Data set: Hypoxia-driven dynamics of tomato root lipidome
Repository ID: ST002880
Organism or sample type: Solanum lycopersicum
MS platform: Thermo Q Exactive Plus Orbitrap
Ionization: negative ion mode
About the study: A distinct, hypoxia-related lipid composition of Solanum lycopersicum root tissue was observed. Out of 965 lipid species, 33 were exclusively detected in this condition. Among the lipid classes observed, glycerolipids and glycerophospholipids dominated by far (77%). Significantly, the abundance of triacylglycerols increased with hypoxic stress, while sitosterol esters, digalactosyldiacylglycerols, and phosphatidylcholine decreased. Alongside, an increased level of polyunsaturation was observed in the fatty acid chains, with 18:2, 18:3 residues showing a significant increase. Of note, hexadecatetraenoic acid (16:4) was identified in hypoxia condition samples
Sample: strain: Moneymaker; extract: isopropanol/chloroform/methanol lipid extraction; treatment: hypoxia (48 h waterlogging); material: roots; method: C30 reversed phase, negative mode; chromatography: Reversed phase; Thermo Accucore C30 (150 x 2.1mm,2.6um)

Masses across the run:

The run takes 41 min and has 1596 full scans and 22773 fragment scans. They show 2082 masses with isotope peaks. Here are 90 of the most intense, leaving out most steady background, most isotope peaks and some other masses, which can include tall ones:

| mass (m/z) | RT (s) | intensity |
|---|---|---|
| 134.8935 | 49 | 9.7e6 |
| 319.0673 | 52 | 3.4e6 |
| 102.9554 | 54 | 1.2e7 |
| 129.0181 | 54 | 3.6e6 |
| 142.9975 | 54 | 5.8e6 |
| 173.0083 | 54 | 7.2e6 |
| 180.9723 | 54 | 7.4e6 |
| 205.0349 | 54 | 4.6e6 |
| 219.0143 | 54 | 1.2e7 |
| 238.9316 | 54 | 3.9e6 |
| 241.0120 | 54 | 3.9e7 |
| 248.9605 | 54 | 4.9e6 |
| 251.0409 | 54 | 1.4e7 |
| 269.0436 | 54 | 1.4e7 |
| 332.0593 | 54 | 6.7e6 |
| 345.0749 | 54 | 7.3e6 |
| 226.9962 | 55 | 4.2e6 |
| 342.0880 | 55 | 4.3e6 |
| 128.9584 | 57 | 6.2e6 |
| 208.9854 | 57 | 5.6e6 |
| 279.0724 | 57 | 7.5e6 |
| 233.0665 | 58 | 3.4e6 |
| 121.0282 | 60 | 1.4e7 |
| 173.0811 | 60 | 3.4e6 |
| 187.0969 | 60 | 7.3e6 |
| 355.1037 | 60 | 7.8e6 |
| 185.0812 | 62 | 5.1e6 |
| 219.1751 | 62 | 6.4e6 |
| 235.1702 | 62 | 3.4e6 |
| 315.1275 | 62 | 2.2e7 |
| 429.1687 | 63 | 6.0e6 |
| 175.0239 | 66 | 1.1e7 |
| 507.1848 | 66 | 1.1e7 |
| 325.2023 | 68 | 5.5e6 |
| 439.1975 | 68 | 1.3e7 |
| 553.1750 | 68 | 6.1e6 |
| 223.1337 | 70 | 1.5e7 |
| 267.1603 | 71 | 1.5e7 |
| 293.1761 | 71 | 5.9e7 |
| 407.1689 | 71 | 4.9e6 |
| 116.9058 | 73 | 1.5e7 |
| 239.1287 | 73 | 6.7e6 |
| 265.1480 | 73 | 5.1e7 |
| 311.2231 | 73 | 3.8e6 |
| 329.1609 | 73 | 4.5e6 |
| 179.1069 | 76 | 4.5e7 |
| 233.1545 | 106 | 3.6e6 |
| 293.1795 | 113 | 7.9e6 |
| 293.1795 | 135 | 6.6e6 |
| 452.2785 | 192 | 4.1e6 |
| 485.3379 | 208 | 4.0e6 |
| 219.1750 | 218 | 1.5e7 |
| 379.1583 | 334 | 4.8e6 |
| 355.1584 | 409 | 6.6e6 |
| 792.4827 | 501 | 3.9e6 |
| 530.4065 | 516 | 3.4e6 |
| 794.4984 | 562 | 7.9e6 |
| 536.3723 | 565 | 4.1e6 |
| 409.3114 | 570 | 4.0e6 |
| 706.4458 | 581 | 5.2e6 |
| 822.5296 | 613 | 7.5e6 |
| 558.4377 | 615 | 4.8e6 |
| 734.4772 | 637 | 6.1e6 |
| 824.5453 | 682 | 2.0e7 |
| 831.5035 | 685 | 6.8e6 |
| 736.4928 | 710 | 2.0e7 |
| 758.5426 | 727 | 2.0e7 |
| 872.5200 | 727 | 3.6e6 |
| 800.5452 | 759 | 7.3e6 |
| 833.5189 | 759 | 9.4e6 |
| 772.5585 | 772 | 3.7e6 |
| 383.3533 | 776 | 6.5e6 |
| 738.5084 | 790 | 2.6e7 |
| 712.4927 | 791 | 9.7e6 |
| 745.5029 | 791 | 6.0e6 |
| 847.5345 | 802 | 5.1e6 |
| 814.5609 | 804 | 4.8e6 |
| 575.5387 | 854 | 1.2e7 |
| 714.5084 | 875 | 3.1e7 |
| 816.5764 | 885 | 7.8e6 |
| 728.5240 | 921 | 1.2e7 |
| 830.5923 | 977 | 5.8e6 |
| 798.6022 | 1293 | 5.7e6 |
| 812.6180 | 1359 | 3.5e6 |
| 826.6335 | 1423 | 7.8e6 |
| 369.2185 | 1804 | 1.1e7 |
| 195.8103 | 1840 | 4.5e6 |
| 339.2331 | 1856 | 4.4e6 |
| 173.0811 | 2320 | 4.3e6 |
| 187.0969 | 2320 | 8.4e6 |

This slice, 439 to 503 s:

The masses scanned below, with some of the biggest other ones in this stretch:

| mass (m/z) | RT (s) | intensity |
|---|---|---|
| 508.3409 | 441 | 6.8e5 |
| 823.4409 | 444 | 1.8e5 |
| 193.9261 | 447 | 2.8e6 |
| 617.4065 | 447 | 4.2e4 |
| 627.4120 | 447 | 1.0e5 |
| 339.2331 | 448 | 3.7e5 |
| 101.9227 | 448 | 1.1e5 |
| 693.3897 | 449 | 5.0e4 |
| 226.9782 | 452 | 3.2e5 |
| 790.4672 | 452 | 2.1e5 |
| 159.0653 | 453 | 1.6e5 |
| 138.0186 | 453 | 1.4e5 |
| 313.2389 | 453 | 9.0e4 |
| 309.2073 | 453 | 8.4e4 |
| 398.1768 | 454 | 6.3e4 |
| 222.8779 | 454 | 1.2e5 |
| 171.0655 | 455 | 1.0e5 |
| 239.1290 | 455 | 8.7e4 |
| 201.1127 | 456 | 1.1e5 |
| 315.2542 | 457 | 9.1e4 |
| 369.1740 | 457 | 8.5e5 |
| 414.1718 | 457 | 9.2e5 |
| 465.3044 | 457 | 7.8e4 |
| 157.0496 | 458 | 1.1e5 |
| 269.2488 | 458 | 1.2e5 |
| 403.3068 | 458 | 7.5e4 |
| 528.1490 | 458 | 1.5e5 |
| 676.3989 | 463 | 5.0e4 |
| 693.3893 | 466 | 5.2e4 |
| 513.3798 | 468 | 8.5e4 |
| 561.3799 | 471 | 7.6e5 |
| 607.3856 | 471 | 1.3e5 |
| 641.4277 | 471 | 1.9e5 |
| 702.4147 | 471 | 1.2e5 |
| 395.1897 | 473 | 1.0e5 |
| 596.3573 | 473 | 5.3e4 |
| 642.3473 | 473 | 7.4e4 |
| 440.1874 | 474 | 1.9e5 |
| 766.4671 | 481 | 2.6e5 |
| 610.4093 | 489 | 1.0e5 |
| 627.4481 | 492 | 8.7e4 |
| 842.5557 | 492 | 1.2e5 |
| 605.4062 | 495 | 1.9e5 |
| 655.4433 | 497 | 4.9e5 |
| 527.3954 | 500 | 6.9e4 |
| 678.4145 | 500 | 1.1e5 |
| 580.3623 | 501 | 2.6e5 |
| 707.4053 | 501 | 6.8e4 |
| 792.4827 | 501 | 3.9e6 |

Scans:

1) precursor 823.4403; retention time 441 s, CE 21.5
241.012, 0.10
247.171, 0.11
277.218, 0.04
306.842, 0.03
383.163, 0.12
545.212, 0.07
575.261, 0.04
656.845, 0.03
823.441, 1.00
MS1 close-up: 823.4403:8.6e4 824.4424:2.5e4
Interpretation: Lipid: PI 16:4_18:3 (C43H69O13P, [M-H]-).
Peaks:
m/z 823.441 precursor
m/z 575.261 C27H44O11P-
m/z 383.163 C19H28O6P-
m/z 277.218 C18H29O2-
m/z 247.171 C16H23O2-
m/z 241.012 C6H10O8P-

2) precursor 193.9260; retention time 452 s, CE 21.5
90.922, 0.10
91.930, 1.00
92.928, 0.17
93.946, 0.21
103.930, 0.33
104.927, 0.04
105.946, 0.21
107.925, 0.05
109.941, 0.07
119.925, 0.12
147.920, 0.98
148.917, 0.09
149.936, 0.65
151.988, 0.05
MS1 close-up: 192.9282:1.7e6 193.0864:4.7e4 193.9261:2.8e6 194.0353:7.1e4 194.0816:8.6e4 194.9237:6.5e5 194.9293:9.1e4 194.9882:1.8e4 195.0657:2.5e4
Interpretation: Reads as inorganic or metal-containing ion. Estimated probability 0.80.

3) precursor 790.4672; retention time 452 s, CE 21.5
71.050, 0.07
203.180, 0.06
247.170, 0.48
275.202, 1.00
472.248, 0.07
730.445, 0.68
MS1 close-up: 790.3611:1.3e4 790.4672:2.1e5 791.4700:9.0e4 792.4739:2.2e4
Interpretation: [M+HCOO]- of PC 16:4_18:4, C42H68NO8P (rule-based lipid annotation).
Peaks:
m/z 730.445 C41H65NO8P- loss of C2H4O2
m/z 472.248 C23H39NO7P-
m/z 275.202 C18H27O2-
m/z 247.170 C16H23O2-
m/z 203.180 C15H23-
m/z 71.050 C4H7O-

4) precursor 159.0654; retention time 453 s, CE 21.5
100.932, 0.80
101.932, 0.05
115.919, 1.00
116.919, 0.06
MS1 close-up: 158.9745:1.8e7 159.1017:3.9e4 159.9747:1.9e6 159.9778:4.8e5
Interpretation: Reads as inorganic or metal-containing ion. Estimated probability 0.80. The spectrum may be mixed.

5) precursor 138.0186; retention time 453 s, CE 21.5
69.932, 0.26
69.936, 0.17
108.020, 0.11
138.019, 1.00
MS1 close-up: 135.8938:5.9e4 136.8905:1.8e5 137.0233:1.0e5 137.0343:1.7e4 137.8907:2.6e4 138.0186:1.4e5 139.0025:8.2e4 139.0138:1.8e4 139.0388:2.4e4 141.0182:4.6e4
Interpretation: Reads as inorganic or metal-containing ion. This scan alone may not settle the call. Estimated probability 0.78.

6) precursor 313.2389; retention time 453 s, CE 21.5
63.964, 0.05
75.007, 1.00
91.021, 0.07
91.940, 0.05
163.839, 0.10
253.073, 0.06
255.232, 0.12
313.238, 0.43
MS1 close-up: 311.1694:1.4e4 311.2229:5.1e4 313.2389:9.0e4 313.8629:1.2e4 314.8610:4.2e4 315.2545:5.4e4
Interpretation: Likely formula C18H34O4 ([M-H]-, ion C18H33O4-).

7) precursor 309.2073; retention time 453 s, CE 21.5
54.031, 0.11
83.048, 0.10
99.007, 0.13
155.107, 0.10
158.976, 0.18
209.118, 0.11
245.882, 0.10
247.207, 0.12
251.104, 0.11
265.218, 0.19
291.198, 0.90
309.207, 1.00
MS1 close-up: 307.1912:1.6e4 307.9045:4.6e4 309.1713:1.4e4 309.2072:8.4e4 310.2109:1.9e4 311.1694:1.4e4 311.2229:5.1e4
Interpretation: Likely formula C18H30O4 ([M-H]-, ion C18H29O4-).

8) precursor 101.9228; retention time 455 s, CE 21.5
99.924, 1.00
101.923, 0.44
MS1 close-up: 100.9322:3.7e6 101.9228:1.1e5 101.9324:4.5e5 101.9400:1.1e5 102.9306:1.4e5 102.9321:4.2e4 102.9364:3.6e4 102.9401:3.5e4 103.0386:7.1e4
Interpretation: Reads as inorganic or metal-containing ion. This scan alone may not settle the call. Estimated probability 0.78. The spectrum may be mixed.

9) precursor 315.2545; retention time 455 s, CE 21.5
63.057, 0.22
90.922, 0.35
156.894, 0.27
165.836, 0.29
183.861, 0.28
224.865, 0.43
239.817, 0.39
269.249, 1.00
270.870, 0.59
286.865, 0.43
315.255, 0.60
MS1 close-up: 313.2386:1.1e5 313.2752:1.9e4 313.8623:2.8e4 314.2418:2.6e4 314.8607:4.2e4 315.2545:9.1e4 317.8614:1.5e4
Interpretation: Ion formula probably C18H35O4-. Much of the strong signal is not assigned to this ion.

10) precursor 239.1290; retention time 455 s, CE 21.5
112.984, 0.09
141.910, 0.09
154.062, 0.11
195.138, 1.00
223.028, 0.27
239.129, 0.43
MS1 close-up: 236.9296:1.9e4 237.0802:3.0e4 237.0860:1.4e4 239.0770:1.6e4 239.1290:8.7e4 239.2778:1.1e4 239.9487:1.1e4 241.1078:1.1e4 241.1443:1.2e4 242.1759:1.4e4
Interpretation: Likely formula C13H20O4 ([M-H]-, ion C13H19O4-). This scan alone may not settle the call. Estimated probability 0.84.
Peaks:
m/z 239.129 precursor
m/z 195.138 C12H19O2- loss of CO2

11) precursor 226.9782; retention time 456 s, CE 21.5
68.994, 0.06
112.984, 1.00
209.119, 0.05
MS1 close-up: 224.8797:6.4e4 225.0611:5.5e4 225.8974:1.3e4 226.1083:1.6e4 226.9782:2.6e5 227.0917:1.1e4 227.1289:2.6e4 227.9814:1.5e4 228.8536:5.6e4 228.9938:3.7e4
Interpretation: Reads as inorganic or metal-containing ion. This scan alone may not settle the call. Estimated probability 0.78.

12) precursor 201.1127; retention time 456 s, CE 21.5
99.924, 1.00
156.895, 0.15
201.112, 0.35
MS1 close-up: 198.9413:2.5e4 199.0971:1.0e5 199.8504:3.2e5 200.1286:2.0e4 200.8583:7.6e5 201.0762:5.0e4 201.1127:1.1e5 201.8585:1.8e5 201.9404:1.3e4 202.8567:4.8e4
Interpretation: Reads as inorganic or metal-containing ion. Estimated probability 0.80. The spectrum may be mixed.

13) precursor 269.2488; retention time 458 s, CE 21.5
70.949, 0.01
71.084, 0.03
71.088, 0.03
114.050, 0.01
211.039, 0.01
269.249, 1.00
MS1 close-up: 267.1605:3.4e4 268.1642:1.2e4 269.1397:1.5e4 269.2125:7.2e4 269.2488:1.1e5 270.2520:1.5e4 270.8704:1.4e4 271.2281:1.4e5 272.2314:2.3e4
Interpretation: Ion formula probably C17H33O2-.

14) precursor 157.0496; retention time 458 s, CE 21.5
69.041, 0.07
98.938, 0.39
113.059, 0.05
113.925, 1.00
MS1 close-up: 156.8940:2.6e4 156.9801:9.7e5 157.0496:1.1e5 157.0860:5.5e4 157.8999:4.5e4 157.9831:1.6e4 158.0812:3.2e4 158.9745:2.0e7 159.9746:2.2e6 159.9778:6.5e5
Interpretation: Reads as inorganic or metal-containing ion. Estimated probability 0.80. The spectrum may be mixed.

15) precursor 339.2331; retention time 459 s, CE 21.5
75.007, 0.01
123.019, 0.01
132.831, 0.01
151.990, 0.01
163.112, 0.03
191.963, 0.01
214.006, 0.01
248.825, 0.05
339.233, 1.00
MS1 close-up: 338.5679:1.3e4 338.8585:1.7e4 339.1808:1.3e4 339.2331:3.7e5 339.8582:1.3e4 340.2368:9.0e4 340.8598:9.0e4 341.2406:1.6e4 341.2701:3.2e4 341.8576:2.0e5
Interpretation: Ion formula C23H31O2-; adduct and structure open.

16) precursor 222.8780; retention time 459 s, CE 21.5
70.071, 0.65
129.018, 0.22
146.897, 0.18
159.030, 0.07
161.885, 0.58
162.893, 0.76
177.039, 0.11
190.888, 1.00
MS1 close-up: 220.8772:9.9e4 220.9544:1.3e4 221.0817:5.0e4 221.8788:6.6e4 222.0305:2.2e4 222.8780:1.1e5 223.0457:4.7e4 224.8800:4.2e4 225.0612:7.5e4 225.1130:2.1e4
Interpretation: Reads as inorganic or metal-containing ion. Estimated probability 0.80.

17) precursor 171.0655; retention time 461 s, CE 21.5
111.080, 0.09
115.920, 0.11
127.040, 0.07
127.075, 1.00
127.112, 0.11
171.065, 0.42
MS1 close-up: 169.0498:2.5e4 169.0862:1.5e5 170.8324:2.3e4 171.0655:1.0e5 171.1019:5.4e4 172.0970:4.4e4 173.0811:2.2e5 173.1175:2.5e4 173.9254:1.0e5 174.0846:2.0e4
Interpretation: Mass differences fit CO2 to 127.075.

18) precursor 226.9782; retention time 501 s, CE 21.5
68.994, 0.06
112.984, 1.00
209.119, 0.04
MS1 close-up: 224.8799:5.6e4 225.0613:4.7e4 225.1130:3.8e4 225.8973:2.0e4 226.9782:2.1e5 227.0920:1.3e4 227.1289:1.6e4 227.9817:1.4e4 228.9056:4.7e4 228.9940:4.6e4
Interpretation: Reads as inorganic or metal-containing ion. This scan alone may not settle the call. Estimated probability 0.78.

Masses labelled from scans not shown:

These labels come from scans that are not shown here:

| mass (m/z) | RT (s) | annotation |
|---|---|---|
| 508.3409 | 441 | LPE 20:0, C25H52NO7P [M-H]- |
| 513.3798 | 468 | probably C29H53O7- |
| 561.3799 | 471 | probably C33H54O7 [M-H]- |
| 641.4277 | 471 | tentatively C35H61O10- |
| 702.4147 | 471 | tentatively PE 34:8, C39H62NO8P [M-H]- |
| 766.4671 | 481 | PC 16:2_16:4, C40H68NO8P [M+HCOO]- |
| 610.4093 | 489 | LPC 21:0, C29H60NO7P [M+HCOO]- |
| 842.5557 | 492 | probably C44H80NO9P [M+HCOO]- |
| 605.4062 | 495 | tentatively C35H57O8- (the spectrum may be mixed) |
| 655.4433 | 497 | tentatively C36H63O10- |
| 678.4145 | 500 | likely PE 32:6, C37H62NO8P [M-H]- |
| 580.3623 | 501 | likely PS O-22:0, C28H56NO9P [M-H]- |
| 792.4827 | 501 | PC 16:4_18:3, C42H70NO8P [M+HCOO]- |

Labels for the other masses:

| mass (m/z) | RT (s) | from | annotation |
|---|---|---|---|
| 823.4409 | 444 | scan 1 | PI 16:4_18:3, C43H69O13P [M-H]- |
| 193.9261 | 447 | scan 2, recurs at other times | probably an inorganic or metal-containing ion (perhaps background, or a peak's tail) |
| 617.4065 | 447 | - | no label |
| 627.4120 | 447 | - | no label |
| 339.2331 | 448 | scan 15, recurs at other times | probably C23H31O2- (perhaps background, or a peak's tail) |
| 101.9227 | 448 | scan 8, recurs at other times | probably an inorganic or metal-containing ion (perhaps background, or a peak's tail) |
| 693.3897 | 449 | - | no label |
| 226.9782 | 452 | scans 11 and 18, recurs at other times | probably an inorganic or metal-containing ion (perhaps background, or a peak's tail) |
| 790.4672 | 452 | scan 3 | PC 16:4_18:4, C42H68NO8P [M+HCOO]- |
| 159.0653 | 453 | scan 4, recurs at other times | probably an inorganic or metal-containing ion (perhaps background, or a peak's tail) |
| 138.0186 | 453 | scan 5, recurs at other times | probably an inorganic or metal-containing ion (perhaps background, or a peak's tail) |
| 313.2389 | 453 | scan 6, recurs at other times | probably C18H34O4 [M-H]- (perhaps background, or a peak's tail) |
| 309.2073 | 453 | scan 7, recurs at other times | probably C18H30O4 [M-H]- (perhaps background, or a peak's tail) |
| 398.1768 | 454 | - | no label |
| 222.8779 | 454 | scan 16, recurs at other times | probably an inorganic or metal-containing ion (perhaps background, or a peak's tail) |
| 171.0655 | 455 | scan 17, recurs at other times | no label (perhaps background, or a peak's tail) |
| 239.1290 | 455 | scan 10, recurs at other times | probably C13H20O4 [M-H]- (perhaps background, or a peak's tail) |
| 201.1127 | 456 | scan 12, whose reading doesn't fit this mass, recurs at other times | no label (perhaps background, or a peak's tail) |
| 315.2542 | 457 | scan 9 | tentatively C18H35O4- (the spectrum may be mixed) |
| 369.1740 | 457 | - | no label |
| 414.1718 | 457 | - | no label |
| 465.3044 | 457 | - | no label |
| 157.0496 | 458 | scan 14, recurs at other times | probably an inorganic or metal-containing ion (perhaps background, or a peak's tail) |
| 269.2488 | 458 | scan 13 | tentatively C17H33O2- |
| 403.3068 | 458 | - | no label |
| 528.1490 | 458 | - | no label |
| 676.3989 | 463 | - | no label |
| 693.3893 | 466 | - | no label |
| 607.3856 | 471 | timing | probably [M+HCOO]- of the molecule that gives 561.3799 (C33H54O7) |
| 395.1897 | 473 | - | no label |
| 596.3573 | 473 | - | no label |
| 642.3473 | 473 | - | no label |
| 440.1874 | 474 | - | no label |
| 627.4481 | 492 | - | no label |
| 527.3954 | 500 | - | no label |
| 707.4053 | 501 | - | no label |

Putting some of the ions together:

- At 471 s, 2 masses probably come from one molecule, C33H54O7: 561.3799 [M-H]- and 607.3856 [M+HCOO]-.